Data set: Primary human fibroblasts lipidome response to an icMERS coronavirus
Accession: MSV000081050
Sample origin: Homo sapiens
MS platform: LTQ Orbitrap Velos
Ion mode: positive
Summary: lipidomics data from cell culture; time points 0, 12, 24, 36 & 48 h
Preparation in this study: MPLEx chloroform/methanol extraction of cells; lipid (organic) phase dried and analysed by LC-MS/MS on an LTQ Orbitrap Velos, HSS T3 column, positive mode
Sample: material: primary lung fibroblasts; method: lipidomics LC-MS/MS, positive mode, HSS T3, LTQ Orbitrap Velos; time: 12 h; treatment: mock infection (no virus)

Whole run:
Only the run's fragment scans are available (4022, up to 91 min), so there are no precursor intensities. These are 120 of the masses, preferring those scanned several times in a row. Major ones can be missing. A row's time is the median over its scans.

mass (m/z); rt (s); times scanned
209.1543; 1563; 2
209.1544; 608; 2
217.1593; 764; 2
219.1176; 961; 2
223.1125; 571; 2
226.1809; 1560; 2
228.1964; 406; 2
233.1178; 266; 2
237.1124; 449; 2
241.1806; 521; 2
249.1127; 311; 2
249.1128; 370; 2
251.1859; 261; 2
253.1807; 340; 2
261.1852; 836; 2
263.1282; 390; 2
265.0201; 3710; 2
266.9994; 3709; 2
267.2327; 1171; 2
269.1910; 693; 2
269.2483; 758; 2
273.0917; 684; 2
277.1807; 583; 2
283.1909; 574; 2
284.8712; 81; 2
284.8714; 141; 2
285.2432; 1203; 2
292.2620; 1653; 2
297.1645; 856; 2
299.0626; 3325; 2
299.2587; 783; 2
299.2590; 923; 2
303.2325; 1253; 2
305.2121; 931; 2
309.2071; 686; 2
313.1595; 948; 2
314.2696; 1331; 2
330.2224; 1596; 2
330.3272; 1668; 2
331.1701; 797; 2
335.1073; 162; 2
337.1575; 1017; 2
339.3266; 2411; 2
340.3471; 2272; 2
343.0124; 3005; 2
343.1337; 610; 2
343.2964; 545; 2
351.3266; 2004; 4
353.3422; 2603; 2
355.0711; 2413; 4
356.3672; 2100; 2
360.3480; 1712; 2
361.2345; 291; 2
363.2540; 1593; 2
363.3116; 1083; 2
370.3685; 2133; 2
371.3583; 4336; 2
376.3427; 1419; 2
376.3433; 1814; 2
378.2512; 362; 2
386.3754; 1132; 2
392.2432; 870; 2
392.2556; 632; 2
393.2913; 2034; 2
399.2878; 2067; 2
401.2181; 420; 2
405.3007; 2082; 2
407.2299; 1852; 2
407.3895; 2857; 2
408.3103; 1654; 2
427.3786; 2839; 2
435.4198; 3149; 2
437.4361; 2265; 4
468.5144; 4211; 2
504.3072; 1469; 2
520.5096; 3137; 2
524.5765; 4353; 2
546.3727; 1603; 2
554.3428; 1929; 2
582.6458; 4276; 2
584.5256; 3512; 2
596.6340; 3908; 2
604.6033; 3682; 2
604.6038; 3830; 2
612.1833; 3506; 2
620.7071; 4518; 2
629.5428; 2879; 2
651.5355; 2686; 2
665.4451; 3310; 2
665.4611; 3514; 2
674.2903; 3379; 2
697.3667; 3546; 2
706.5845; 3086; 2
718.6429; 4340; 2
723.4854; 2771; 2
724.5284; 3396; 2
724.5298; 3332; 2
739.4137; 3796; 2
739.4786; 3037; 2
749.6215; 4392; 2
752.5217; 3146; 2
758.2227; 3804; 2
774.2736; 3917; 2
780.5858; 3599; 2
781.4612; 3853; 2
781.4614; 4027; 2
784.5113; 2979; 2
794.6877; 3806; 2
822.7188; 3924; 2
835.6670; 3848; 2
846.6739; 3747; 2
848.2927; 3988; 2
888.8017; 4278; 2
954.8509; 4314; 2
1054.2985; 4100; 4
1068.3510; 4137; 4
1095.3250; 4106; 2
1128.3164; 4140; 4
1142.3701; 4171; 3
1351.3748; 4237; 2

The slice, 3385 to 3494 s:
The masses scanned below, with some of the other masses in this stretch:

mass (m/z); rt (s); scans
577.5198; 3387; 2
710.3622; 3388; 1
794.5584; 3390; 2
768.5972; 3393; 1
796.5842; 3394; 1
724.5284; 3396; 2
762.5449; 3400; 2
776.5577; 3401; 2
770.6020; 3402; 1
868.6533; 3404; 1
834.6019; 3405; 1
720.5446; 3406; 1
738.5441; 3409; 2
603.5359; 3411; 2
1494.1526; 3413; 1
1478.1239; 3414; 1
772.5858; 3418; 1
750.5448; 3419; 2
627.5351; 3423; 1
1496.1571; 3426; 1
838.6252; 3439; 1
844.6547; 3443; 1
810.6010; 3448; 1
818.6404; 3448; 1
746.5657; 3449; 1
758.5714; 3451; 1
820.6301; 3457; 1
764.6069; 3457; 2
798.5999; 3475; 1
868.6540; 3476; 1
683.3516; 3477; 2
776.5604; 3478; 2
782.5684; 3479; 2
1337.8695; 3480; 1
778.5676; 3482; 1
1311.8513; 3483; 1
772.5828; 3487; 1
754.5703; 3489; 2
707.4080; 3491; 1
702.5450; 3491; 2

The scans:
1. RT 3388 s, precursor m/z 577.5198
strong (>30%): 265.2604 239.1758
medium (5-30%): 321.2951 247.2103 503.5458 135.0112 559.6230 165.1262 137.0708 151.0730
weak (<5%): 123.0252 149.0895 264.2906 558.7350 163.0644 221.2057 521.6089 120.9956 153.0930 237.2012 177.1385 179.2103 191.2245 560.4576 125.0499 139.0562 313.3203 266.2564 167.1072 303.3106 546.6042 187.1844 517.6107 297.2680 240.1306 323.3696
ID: The ion is C37H69O4+. A better scan would help confirm this. Much of the strong signal is not assigned to this ion.

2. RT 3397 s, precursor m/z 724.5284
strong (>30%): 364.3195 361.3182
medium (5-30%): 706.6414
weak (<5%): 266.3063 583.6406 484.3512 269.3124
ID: Tentative composition C41H75NO7P+. A better scan would help confirm this.

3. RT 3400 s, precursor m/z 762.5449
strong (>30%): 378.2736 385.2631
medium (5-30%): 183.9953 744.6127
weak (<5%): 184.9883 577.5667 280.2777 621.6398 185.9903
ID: Tentative composition C44H77NO7P+.

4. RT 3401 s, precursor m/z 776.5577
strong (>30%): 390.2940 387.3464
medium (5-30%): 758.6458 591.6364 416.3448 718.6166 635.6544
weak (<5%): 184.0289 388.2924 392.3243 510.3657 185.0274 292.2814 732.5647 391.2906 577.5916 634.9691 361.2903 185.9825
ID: The ion is C45H79NO7P+. Confidence 0.97. Class: Glycerophospholipids. A better scan would help confirm this.
Peak formulas, by exact mass:
387.3464: C23H47O4+

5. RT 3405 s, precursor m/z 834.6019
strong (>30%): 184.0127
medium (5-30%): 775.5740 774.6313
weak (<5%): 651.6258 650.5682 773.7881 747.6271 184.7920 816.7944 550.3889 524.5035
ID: Tentative composition C48H85NO8P+. Confidence 0.76.

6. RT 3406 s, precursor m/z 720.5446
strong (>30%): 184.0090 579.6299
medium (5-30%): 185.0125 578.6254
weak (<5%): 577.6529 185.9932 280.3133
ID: Tentative composition C39H77NO8P+. The selected precursor is its M+2 isotope peak.

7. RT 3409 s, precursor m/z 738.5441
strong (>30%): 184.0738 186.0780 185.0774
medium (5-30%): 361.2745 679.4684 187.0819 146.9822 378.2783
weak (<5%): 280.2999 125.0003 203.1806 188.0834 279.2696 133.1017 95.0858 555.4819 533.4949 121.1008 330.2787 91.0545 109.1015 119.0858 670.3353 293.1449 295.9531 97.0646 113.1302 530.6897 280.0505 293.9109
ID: Ion C42H77NO7P+, likely [M+H]+ of C42H76NO7P; structure open. Confidence 0.87. Class: Glycerophospholipids.
Peak formulas, by exact mass:
184.0738: C5H15NO4P+
280.2999: C19H38N+
361.2745: C23H37O3+
679.4684: C39H68O7P+ loss of C3H9N

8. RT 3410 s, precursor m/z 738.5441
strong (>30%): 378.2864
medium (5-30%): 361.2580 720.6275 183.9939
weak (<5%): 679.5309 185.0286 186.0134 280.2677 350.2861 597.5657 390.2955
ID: Tentative composition C42H77NO7P+. A better scan would help confirm this.

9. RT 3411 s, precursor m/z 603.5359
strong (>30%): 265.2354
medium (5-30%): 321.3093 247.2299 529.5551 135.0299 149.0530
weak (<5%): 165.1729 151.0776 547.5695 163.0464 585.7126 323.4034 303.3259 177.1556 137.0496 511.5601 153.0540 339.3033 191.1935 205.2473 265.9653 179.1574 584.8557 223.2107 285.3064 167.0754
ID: The ion is C39H71O4+. A better scan would help confirm this. Much of the strong signal is not assigned to this ion.

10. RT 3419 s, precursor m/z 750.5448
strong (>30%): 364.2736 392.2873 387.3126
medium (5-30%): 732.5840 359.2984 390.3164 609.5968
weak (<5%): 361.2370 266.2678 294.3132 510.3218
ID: The ion is C43H77NO7P+. A better scan would help confirm this.

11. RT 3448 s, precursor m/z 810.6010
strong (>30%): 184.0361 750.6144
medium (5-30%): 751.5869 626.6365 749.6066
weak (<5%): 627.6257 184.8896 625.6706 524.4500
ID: Probably PC 38:4, C46H84NO8P, as [M+H]+. A better scan would help confirm this. Confidence 0.84.
Peak formulas, by exact mass:
184.0361: C8H8O5+•
751.5869: C44H82NO6P+•

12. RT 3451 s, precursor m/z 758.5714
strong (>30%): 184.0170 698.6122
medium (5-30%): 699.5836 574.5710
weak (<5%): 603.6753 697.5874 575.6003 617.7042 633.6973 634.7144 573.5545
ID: Probably PC 34:2, C42H80NO8P, as [M+H]+. A better scan would help confirm this. Confidence 0.75.
Peak formulas, by exact mass:
184.0170: C7H7NO3P+

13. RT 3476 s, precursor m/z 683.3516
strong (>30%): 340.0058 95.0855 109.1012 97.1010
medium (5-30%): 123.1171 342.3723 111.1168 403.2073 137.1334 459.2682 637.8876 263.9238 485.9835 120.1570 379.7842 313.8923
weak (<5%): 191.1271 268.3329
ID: Fragments with one fitting formula: 137.1334 C10H17+, 123.1171 C9H15+, 111.1168 C8H15+, 109.1012 C8H13+, 97.1010 C7H13+, 95.0855 C7H11+. No confident formula. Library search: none.

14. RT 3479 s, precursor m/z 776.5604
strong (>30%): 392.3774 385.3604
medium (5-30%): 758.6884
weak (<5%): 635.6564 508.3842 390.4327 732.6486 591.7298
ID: Tentative composition C45H79NO7P+. Much of the strong signal is not assigned to this ion.

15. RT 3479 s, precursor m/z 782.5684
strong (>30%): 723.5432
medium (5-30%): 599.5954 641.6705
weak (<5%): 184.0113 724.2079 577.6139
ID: The ion is C42H82NNaO8P+. A better scan would help confirm this. Much of the strong signal is not assigned to this ion.

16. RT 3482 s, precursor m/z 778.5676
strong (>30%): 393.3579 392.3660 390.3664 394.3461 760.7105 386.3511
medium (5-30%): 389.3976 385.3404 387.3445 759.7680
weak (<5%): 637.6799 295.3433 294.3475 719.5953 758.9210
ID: Tentative composition C45H79NO7P+. The selected precursor is its M+2 isotope peak.

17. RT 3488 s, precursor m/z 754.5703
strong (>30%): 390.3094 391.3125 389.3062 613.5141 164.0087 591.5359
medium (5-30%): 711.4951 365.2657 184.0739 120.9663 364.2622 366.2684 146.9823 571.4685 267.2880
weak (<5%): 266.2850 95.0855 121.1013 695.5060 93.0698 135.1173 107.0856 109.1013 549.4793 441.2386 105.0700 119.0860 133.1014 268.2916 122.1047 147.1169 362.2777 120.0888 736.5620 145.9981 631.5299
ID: Tentative formulas, best first: C41H82NNaO7P+ 0.25. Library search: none.

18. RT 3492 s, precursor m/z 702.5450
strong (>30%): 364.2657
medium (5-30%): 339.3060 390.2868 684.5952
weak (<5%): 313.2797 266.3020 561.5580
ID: Tentative composition C39H77NO7P+. Confidence 0.73. Class: Glycerophospholipids.
Peak formulas, by exact mass:
339.3060: C25H39+
364.2657: C25H34NO+

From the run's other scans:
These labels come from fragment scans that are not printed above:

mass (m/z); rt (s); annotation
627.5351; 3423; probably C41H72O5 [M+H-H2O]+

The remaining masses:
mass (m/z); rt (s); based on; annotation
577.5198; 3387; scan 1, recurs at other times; probably C37H69O4+ (the spectrum may be mixed) (perhaps background, or a peak's tail)
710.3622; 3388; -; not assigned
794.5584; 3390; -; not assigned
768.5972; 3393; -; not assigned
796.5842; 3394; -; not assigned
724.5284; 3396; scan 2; tentatively C41H75NO7P+
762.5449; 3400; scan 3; tentatively C44H77NO7P+
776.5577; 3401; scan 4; probably C45H79NO7P+
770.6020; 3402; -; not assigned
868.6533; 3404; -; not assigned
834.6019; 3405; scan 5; tentatively C48H85NO8P+
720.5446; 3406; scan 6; perhaps an isotope peak of C39H77NO8P+
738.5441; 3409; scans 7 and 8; probably C42H76NO7P [M+H]+
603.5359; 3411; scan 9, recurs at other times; probably C39H71O4+ (the spectrum may be mixed) (perhaps background, or a peak's tail)
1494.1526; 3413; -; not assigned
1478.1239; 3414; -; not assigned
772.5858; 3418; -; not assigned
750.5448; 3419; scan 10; probably C43H77NO7P+
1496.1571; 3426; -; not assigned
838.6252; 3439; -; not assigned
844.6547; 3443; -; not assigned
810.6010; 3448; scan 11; likely PC 38:4, C46H84NO8P [M+H]+
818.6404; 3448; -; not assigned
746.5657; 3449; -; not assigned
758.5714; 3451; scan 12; likely PC 34:2, C42H80NO8P [M+H]+
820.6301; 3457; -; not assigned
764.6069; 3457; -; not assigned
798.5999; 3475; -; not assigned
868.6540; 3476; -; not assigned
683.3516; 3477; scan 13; not assigned
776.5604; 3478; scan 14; tentatively C45H79NO7P+ (the spectrum may be mixed)
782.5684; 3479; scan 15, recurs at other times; probably C42H82NNaO8P+ (the spectrum may be mixed) (perhaps background, or a peak's tail)
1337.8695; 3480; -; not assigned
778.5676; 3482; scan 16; perhaps an isotope peak of C45H79NO7P+
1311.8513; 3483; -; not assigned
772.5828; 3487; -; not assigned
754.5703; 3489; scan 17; not assigned
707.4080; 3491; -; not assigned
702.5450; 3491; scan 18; tentatively C39H77NO7P+